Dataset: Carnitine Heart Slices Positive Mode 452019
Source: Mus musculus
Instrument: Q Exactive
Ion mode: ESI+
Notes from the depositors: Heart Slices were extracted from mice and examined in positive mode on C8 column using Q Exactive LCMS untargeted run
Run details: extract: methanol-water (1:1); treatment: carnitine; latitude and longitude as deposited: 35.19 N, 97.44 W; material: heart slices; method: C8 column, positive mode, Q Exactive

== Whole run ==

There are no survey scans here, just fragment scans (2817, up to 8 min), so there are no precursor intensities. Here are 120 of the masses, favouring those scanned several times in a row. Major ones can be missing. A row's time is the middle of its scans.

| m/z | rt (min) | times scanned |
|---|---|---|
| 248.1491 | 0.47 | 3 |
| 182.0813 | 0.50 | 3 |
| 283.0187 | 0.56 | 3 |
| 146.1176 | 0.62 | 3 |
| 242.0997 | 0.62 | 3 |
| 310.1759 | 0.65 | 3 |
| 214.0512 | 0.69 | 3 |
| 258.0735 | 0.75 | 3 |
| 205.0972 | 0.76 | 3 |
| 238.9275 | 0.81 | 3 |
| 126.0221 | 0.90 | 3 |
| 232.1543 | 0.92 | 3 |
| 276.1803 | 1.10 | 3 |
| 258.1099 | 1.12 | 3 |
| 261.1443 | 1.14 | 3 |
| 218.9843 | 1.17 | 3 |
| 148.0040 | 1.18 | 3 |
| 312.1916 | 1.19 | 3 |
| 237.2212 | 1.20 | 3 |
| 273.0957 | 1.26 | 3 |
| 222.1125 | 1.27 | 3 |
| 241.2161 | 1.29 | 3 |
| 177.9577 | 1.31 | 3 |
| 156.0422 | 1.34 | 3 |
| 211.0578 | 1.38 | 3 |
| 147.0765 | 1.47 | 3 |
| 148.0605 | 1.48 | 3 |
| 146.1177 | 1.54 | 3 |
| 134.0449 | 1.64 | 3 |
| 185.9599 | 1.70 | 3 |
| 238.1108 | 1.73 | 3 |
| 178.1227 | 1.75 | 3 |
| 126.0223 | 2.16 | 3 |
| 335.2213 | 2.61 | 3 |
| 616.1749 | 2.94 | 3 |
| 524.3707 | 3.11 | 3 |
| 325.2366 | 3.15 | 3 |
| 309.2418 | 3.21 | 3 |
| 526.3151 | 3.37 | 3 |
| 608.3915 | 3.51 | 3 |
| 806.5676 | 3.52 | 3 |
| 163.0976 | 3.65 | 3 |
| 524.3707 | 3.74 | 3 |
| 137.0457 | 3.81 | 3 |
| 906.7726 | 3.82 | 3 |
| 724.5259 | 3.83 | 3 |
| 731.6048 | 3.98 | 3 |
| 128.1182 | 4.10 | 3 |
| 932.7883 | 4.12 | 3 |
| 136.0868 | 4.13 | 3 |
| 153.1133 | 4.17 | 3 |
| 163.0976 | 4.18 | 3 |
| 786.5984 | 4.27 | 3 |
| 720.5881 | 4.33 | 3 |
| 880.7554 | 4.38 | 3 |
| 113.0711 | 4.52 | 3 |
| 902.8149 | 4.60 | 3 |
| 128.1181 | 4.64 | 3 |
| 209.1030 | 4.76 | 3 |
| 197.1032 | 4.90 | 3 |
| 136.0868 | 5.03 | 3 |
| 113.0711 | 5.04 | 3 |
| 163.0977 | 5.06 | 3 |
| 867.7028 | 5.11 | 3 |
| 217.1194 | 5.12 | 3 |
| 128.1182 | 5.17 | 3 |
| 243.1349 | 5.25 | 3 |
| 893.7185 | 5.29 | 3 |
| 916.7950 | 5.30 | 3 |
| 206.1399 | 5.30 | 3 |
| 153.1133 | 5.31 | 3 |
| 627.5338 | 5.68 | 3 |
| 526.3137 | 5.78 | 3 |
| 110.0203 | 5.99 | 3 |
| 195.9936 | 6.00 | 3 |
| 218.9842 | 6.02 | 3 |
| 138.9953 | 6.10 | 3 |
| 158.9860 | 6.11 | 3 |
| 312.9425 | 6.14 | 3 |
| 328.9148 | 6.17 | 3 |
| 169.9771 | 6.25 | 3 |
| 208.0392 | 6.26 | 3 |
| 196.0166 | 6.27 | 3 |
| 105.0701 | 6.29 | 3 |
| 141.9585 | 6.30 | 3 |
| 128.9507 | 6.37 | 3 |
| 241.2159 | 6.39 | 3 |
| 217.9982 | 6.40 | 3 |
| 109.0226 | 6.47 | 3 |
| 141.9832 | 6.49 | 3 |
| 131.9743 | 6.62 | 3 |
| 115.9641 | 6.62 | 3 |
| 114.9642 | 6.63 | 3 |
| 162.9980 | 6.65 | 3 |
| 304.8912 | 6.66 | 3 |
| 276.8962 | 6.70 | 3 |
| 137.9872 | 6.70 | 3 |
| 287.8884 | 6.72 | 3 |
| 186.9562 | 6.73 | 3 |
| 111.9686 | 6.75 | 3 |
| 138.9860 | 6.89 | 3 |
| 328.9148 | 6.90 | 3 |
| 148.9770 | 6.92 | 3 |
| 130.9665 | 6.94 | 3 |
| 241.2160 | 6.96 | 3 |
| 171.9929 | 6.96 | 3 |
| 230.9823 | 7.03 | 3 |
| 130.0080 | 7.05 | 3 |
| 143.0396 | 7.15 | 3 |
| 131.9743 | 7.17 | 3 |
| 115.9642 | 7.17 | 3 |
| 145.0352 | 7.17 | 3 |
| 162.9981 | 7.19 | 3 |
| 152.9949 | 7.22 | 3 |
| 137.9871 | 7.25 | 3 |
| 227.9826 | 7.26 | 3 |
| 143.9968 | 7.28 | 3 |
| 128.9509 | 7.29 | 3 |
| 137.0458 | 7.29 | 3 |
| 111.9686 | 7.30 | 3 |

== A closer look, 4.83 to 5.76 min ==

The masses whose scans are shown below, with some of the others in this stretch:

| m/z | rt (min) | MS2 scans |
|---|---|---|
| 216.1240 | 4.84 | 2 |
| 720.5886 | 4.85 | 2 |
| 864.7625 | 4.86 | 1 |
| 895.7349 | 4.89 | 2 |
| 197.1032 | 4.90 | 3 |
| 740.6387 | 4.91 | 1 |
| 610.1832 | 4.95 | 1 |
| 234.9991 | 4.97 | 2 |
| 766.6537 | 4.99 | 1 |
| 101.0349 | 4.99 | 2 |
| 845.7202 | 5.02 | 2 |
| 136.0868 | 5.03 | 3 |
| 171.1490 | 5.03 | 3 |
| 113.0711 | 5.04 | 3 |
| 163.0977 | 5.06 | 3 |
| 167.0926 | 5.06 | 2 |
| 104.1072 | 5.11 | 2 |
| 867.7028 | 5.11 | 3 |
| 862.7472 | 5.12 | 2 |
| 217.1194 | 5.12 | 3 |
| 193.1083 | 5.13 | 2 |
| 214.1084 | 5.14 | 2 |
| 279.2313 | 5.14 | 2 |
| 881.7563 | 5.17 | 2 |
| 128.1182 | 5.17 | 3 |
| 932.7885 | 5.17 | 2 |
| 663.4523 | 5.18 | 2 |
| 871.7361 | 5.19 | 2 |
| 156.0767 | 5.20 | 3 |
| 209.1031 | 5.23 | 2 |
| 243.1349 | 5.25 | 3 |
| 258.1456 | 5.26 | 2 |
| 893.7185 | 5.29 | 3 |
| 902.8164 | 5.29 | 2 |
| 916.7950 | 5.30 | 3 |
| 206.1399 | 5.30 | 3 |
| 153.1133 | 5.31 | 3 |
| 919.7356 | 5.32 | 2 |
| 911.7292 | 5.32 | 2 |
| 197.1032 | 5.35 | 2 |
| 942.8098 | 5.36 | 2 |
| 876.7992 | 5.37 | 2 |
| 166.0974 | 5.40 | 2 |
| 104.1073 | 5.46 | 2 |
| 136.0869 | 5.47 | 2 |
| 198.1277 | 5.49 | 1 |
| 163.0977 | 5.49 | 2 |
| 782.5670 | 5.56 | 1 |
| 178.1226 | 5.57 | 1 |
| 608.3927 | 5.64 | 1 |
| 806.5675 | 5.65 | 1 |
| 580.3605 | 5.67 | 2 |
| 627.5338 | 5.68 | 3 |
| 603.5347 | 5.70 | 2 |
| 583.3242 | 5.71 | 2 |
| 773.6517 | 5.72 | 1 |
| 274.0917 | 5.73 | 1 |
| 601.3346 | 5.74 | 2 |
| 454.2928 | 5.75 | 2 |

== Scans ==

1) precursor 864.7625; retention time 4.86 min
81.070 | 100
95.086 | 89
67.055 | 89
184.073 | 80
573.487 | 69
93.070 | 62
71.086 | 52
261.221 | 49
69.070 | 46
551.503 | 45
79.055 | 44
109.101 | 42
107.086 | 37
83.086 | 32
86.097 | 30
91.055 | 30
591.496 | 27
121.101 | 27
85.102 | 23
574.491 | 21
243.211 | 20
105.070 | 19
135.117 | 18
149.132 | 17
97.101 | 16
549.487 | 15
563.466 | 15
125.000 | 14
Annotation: Small ions: 149.132 C11H17+, 135.117 C10H15+, 121.101 C9H13+, 109.101 C8H13+, 107.086 C8H11+, 105.070 C8H9+, 97.101 C7H13+, 95.086 C7H11+, 93.070 C7H9+, 91.055 C7H7+, 86.097 C5H12N+, 85.102 C6H13+, 83.086 C6H11+, 81.070 C6H9+, 79.055 C6H7+, 71.086 C5H11+, 69.070 C5H9+, 67.055 C5H7+. Often a marker: 91.055 (benzyl or tropylium); isomers are possible.

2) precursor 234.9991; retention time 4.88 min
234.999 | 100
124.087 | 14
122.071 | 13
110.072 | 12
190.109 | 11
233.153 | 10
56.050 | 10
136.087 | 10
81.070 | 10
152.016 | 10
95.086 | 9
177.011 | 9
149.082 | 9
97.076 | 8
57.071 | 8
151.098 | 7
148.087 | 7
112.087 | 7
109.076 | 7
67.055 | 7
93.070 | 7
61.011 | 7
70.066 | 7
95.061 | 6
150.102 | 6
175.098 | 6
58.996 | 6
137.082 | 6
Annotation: Tentative composition C10H7N2OS2+. The call may need more than this one scan.

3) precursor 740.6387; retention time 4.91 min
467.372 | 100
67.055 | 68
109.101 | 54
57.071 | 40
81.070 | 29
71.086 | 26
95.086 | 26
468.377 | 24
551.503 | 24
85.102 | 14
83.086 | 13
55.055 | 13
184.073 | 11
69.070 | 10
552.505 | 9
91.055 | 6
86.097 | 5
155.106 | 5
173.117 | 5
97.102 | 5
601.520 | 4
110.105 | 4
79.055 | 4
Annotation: Tentative composition C44H86NO7+.
Peak formulas, by exact mass:
  551.503: C35H67O4+
  467.372: C28H51O5+
  173.117: C9H17O3+
  155.106: C9H15O2+
  109.101: C8H13+
  97.102: C7H13+
  95.086: C7H11+
  91.055: C7H7+
  85.102: C6H13+
  83.086: C6H11+
  81.070: C6H9+
  79.055: C6H7+
  71.086: C5H11+
  69.070: C5H9+
  67.055: C5H7+
  57.071: C4H9+
  55.055: C4H7+

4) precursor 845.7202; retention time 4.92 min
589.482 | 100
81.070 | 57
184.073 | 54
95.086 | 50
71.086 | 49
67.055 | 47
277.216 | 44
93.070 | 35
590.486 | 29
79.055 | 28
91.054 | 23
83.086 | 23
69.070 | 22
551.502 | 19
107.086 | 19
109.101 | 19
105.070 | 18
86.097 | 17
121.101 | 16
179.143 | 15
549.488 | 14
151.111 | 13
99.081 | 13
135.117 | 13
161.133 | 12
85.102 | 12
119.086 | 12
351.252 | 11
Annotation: Small ions: 161.133 C12H17+, 135.117 C10H15+, 121.101 C9H13+, 119.086 C9H11+, 109.101 C8H13+, 107.086 C8H11+, 105.070 C8H9+, 99.081 C6H11O+, 95.086 C7H11+, 93.070 C7H9+, 91.054 C7H7+, 86.097 C5H12N+, 85.102 C6H13+, 83.086 C6H11+, 81.070 C6H9+, 79.055 C6H7+, 71.086 C5H11+, 69.070 C5H9+, 67.055 C5H7+. Often a marker: 91.054 (benzyl or tropylium); isomers are possible.

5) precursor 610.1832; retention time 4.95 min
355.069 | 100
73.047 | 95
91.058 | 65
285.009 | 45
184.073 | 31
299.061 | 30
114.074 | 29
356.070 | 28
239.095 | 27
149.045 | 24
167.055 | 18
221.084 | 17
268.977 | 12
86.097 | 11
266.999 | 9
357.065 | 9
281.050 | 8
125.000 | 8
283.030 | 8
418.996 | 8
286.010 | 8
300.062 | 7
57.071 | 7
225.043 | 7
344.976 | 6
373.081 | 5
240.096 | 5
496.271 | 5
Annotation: Reads as siloxane background ion. (p = 0.95)

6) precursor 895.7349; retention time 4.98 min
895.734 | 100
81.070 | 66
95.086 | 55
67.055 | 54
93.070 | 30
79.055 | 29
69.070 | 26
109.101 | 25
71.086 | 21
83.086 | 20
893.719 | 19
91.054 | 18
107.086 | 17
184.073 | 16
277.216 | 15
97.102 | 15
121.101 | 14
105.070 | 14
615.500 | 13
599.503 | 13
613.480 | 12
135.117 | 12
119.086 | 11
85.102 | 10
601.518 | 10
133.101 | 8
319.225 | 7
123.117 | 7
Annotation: Small ions: 135.117 C10H15+, 133.101 C10H13+, 123.117 C9H15+, 121.101 C9H13+, 119.086 C9H11+, 109.101 C8H13+, 107.086 C8H11+, 105.070 C8H9+, 97.102 C7H13+, 95.086 C7H11+, 93.070 C7H9+, 91.054 C7H7+, 85.102 C6H13+, 83.086 C6H11+, 81.070 C6H9+, 79.055 C6H7+, 71.086 C5H11+, 69.070 C5H9+, 67.055 C5H7+. Often a marker: 91.054 (benzyl or tropylium); isomers are possible.

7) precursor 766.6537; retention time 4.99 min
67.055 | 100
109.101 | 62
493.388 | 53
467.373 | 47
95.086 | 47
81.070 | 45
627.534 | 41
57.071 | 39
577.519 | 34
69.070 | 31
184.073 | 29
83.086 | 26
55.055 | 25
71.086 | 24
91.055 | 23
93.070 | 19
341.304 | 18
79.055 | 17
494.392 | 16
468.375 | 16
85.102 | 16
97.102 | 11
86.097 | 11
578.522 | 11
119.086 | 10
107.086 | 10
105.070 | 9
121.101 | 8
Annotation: Tentative composition C46H88NO7+.
Peak formulas, by exact mass:
  577.519: C37H69O4+
  493.388: C30H53O5+
  467.373: C28H51O5+
  341.304: C21H41O3+
  121.101: C9H13+
  119.086: C9H11+
  109.101: C8H13+
  107.086: C8H11+
  105.070: C8H9+
  97.102: C7H13+
  95.086: C7H11+
  93.070: C7H9+
  91.055: C7H7+
  85.102: C6H13+
  83.086: C6H11+
  81.070: C6H9+
  79.055: C6H7+
  71.086: C5H11+
  69.070: C5H9+
  67.055: C5H7+
  57.071: C4H9+
  55.055: C4H7+

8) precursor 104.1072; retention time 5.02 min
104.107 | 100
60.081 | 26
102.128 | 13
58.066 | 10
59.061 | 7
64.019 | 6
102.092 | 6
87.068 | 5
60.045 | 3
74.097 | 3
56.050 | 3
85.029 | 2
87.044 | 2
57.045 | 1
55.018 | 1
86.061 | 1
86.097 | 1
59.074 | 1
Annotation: Tentative composition C5H14NO+. (p = 0.76).
Peak formulas, by exact mass:
  104.107: precursor
  86.097: C5H12N+
  74.097: C4H12N+
  60.081: C3H10N+
  60.045: C2H6NO+
  58.066: C3H8N+
  56.050: C3H6N+

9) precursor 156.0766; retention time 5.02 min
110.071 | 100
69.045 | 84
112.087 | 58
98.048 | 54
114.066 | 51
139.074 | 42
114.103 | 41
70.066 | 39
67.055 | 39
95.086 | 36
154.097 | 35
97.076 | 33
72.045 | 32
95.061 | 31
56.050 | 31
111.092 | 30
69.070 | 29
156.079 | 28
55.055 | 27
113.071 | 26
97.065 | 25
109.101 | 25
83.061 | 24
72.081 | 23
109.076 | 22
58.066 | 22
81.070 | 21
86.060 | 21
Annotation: C6H10N3O2+; most likely C6H9N3O2 as [M+H]+. No structure assigned. (p = 0.71).
Peak formulas, by exact mass:
  156.079: precursor
  139.074: C6H9N3O+•
  114.066: C4H8N3O+
  113.071: C5H9N2O+
  112.087: C5H10N3+
  110.071: C5H8N3+
  97.076: C5H9N2+
  95.061: C5H7N2+
  86.060: C4H8NO+
  83.061: C4H7N2+
  72.081: C4H10N+
  72.045: C3H6NO+
  70.066: C4H8N+
  69.070: C5H9+
  69.045: C3H5N2+
  67.055: C5H7+
  58.066: C3H8N+
  56.050: C3H6N+
  55.055: C4H7+

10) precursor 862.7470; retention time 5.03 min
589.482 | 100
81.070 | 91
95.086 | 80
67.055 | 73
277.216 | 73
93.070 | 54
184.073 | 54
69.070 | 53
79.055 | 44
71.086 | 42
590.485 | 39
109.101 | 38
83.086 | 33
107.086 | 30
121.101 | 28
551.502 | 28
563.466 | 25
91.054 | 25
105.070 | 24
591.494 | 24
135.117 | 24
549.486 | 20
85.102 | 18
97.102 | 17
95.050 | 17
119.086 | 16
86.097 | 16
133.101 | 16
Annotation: Small ions: 135.117 C10H15+, 133.101 C10H13+, 121.101 C9H13+, 119.086 C9H11+, 109.101 C8H13+, 107.086 C8H11+, 105.070 C8H9+, 97.102 C7H13+, 95.086 C7H11+, 95.050 C6H7O+, 93.070 C7H9+, 91.054 C7H7+, 86.097 C5H12N+, 85.102 C6H13+, 83.086 C6H11+, 81.070 C6H9+, 79.055 C6H7+, 71.086 C5H11+, 69.070 C5H9+, 67.055 C5H7+. Often a marker: 91.054 (benzyl or tropylium); isomers are possible.

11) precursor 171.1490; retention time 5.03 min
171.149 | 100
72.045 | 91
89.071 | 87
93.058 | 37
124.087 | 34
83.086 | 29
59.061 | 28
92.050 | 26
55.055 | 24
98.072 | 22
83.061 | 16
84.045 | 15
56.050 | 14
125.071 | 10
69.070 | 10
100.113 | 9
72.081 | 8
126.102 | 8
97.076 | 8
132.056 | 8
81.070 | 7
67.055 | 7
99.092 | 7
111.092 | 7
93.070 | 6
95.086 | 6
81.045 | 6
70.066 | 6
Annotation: C9H19N2O+; most likely C9H18N2O as [M+H]+. No structure assigned. (p = 0.85).
Peak formulas, by exact mass:
  171.149: precursor
  111.092: C6H11N2+
  100.113: C6H14N+
  99.092: C5H11N2+
  97.076: C5H9N2+
  95.086: C7H11+
  93.070: C7H9+
  93.058: C6H7N+•
  92.050: C6H6N+
  89.071: C3H9N2O+
  84.045: C4H6NO+
  83.086: C6H11+
  83.061: C4H7N2+
  81.070: C6H9+
  81.045: C4H5N2+
  72.081: C4H10N+
  72.045: C3H6NO+
  70.066: C4H8N+
  69.070: C5H9+
  67.055: C5H7+
  59.061: C2H7N2+
  56.050: C3H6N+
  55.055: C4H7+
Ranked candidates for C9H18N2O [M+H]+:
  3-Cyclohexyl-1,1-dimethylurea, CN(C)C(=O)NC1CCCCC1: 0.34
  none of these: 0.66

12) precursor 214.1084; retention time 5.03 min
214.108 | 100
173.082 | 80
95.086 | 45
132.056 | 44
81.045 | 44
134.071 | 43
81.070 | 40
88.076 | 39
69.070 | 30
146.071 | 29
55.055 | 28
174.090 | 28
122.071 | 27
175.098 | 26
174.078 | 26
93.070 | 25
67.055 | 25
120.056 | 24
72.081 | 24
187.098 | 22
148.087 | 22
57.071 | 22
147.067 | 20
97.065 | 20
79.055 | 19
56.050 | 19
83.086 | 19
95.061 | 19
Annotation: Tentative composition C11H12N5+. The call may need more than this one scan. (p = 0.68).
Peak formulas, by exact mass:
  214.108: precursor
  187.098: C10H11N4+
  175.098: C9H11N4+
  174.090: C9H10N4+•
  174.078: C8H8N5+
  173.082: C9H9N4+
  148.087: C8H10N3+
  147.067: C7H7N4+
  146.071: C8H8N3+
  134.071: C7H8N3+
  132.056: C7H6N3+
  122.071: C6H8N3+
  120.056: C6H6N3+
  95.061: C5H7N2+
  93.070: C7H9+
  81.070: C6H9+
  81.045: C4H5N2+
  79.055: C6H7+
  69.070: C5H9+
  67.055: C5H7+
  56.050: C3H6N+
  55.055: C4H7+

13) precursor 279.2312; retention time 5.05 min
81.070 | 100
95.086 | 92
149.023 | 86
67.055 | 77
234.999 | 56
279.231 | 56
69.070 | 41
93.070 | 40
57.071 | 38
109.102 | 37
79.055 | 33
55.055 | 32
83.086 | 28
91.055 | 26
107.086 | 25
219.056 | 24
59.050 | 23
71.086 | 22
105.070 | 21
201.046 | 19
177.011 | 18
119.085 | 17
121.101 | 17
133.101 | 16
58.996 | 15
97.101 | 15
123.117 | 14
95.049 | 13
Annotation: Small ions: 133.101 C10H13+, 123.117 C9H15+, 121.101 C9H13+, 119.085 C9H11+, 109.102 C8H13+, 107.086 C8H11+, 105.070 C8H9+, 97.101 C7H13+, 95.086 C7H11+, 95.049 C6H7O+, 93.070 C7H9+, 91.055 C7H7+, 83.086 C6H11+, 81.070 C6H9+, 79.055 C6H7+, 71.086 C5H11+, 69.070 C5H9+, 67.055 C5H7+, 59.050 C3H7O+, 57.071 C4H9+, 55.055 C4H7+. Often a marker: 91.055 (benzyl or tropylium); isomers are possible.

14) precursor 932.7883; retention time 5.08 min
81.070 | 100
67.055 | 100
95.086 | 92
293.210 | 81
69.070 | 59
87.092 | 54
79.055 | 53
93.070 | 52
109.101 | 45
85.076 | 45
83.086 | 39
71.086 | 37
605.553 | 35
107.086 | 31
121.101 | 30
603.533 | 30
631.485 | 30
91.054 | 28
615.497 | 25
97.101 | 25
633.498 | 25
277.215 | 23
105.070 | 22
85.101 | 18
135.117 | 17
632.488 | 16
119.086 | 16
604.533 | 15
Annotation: Tentative composition C57H106NO8+. This ion alone may not settle the call. (p = 0.78).
Peak formulas, by exact mass:
  633.498: C38H67NO6+•
  632.488: C38H66NO6+
  631.485: C38H65NO6+•
  605.553: C39H73O4+
  604.533: C38H70NO4+
  135.117: C10H15+
  121.101: C9H13+
  119.086: C9H11+
  109.101: C8H13+
  107.086: C8H11+
  105.070: C8H9+
  97.101: C7H13+
  95.086: C7H11+
  93.070: C7H9+
  91.054: C7H7+
  85.101: C6H13+
  83.086: C6H11+
  81.070: C6H9+
  79.055: C6H7+
  71.086: C5H11+
  69.070: C5H9+
  67.055: C5H7+

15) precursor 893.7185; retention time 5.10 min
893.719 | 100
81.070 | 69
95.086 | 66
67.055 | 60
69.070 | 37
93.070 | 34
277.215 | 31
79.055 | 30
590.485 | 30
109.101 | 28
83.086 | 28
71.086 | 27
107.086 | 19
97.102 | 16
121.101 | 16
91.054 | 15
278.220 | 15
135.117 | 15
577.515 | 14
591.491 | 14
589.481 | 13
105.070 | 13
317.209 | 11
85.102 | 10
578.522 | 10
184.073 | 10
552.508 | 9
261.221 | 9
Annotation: C55H98NaO7+; most likely C55H98O7 as [M+Na]+. No structure assigned. (p = 0.74).
Peak formulas, by exact mass:
  893.719: precursor
  589.481: C35H66NaO5+
  317.209: C18H30NaO3+
  277.215: C16H30NaO2+
  261.221: C18H29O+
  135.117: C10H15+
  121.101: C9H13+
  109.101: C8H13+
  107.086: C8H11+
  105.070: C8H9+
  97.102: C7H13+
  95.086: C7H11+
  93.070: C7H9+
  91.054: C7H7+
  85.102: C6H13+
  83.086: C6H11+
  81.070: C6H9+
  79.055: C6H7+
  71.086: C5H11+
  69.070: C5H9+
  67.055: C5H7+

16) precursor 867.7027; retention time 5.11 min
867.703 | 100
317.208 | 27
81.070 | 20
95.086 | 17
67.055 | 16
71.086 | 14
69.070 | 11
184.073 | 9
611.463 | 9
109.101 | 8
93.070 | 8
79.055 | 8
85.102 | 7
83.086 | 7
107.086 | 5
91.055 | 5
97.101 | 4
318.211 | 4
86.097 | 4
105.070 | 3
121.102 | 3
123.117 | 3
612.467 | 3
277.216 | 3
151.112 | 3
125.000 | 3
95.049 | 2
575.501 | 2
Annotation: Small ions: 123.117 C9H15+, 121.102 C9H13+, 109.101 C8H13+, 107.086 C8H11+, 105.070 C8H9+, 97.101 C7H13+, 95.086 C7H11+, 95.049 C6H7O+, 93.070 C7H9+, 91.055 C7H7+, 86.097 C5H12N+, 85.102 C6H13+, 83.086 C6H11+, 81.070 C6H9+, 79.055 C6H7+, 71.086 C5H11+, 69.070 C5H9+, 67.055 C5H7+. Often a marker: 91.055 (benzyl or tropylium); isomers are possible.

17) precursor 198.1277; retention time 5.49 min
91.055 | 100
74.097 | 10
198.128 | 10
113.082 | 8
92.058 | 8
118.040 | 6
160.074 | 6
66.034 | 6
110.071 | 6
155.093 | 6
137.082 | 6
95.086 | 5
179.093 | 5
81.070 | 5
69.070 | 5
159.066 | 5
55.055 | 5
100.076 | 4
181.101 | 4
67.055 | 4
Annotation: Composition C14H16N+; not identified further. (p = 1.00).
Peak formulas, by exact mass:
  198.128: precursor
  181.101: C14H13+
  95.086: C7H11+
  91.055: C7H7+
  81.070: C6H9+
  69.070: C5H9+
  67.055: C5H7+
  66.034: C4H4N+
  55.055: C4H7+

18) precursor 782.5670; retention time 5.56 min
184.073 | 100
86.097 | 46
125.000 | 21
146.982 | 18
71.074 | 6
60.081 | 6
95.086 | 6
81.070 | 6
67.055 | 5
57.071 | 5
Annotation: Composition C42H82NNaO8P+; not identified further. (p = 0.95). Class: Glycerophospholipids.
Peak formulas, by exact mass:
  146.982: C2H5NaO4P+
  95.086: C7H11+
  86.097: C5H12N+
  81.070: C6H9+
  67.055: C5H7+
  60.081: C3H10N+
  57.071: C4H9+

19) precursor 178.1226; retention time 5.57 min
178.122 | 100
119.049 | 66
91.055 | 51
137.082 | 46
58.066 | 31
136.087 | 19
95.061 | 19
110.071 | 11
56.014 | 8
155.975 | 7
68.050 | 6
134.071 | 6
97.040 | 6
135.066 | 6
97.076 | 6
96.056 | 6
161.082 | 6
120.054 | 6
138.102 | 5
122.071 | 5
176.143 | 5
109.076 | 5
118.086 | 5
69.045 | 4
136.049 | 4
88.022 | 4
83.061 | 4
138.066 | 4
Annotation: Composition C11H16NO+; not identified further. (p = 0.96).
Peak formulas, by exact mass:
  178.122: precursor
  119.049: C8H7O+
  91.055: C7H7+
  68.050: C4H6N+
  58.066: C3H8N+
  56.014: C2H2NO+
Ranked candidates for C11H16NO [M]+:
  (2-formylphenyl)methyl-trimethylazanium, C[N+](C)(C)Cc1ccccc1C=O: 0.05
  (4-formylphenyl)methyl-trimethylazanium, C[N+](C)(C)Cc1ccc(C=O)cc1: 0.05
  none of these: 0.90

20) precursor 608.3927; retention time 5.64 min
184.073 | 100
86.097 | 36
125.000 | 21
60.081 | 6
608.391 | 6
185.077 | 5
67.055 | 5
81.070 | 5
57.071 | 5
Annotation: C30H59NO9P+; most likely C30H58NO9P as [M+H]+. No structure assigned. (p = 0.94).
Peak formulas, by exact mass:
  608.391: precursor
  184.073: C5H15NO4P+
  125.000: C2H6O4P+
  86.097: C5H12N+
  81.070: C6H9+
  67.055: C5H7+
  60.081: C3H10N+
  57.071: C4H9+

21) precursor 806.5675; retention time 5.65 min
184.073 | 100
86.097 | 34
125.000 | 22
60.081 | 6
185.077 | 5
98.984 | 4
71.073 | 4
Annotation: [M+H]+ of PC 38:6, C46H80NO8P (rule-based lipid annotation).
Peak formulas, by exact mass:
  184.073: C5H15NO4P+
  125.000: C2H6O4P+
  98.984: H4O4P+
  86.097: C5H12N+
  60.081: C3H10N+

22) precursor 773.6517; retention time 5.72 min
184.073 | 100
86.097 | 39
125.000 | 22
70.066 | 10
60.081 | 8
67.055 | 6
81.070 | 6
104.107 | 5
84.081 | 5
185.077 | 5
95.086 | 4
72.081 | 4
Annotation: sphingomyelin; SM 39:1;O2; C44H89N2O6P; [M+H]+.
Peak formulas, by exact mass:
  184.073: C5H15NO4P+
  125.000: C2H6O4P+
  104.107: C5H14NO+
  95.086: C7H11+
  86.097: C5H12N+
  84.081: C5H10N+
  81.070: C6H9+
  72.081: C4H10N+
  70.066: C4H8N+
  67.055: C5H7+
  60.081: C3H10N+

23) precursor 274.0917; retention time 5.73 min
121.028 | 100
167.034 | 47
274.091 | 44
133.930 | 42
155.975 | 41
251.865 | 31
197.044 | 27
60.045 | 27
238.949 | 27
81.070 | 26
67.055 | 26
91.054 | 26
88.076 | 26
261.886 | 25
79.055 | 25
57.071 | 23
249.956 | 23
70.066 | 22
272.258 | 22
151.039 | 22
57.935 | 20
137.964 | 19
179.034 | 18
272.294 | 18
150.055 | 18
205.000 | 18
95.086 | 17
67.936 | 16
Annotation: Composition C11H16NO7+; not identified further. (p = 0.99).
Peak formulas, by exact mass:
  274.091: precursor
  197.044: C9H9O5+
  179.034: C9H7O4+
  167.034: C8H7O4+
  151.039: C8H7O3+
  150.055: C8H8NO2+
  121.028: C7H5O2+
  95.086: C7H11+
  91.054: C7H7+
  88.076: C4H10NO+
  81.070: C6H9+
  79.055: C6H7+
  70.066: C4H8N+
  67.055: C5H7+
  60.045: C2H6NO+
  57.071: C4H9+

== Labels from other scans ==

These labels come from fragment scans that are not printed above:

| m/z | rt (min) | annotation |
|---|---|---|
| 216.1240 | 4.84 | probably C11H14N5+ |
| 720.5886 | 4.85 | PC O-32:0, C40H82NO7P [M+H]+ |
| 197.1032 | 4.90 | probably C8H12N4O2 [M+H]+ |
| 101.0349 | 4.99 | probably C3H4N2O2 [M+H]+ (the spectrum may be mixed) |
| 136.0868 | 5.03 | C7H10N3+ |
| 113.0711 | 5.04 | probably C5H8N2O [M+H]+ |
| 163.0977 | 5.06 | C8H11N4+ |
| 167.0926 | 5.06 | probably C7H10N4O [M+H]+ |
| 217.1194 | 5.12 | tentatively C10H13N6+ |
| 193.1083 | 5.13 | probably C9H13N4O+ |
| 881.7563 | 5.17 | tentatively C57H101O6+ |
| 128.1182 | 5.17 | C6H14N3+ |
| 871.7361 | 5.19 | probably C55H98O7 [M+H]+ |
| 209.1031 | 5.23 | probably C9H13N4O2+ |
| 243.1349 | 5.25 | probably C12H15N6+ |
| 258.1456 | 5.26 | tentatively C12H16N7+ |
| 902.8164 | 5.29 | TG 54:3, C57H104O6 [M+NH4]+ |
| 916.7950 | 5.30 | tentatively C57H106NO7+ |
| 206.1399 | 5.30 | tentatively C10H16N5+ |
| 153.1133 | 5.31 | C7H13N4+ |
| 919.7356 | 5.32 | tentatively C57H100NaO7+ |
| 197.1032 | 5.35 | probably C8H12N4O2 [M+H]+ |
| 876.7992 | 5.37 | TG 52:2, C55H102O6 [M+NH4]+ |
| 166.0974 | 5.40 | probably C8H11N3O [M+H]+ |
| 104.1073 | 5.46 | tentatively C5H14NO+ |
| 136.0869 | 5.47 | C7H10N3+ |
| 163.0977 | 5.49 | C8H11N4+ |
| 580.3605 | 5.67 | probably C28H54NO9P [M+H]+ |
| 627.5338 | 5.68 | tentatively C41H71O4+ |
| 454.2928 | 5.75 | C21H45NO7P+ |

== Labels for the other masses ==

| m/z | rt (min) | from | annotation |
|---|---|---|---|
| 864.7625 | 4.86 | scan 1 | no label |
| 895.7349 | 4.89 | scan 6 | no label |
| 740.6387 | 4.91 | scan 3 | tentatively C44H86NO7+ |
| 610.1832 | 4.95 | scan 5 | probably a siloxane background ion |
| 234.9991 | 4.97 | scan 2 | tentatively C10H7N2OS2+ |
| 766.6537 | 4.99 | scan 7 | tentatively C46H88NO7+ |
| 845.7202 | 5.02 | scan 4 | no label |
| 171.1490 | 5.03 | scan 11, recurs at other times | probably C9H18N2O [M+H]+ (perhaps background, or a peak's tail) |
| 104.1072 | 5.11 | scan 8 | tentatively C5H14NO+ |
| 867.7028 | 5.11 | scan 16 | no label |
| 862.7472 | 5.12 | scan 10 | no label |
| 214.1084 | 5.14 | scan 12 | tentatively C11H12N5+ |
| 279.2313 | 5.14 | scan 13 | no label |
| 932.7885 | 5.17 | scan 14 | tentatively C57H106NO8+ |
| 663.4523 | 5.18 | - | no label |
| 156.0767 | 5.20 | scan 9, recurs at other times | probably C6H9N3O2 [M+H]+ (perhaps background, or a peak's tail) |
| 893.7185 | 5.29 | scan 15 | probably C55H98O7 [M+Na]+ |
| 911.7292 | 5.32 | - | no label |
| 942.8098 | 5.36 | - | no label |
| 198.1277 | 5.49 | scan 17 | C14H16N+ |
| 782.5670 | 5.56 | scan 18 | C42H82NNaO8P+ |
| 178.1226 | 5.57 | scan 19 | C11H16NO+ |
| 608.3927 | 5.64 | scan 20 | probably C30H58NO9P [M+H]+ |
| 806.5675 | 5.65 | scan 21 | PC 38:6, C46H80NO8P [M+H]+ |
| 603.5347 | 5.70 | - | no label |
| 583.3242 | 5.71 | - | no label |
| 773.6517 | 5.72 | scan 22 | SM 39:1;O2, C44H89N2O6P [M+H]+ |
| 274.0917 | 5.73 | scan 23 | C11H16NO7+ |
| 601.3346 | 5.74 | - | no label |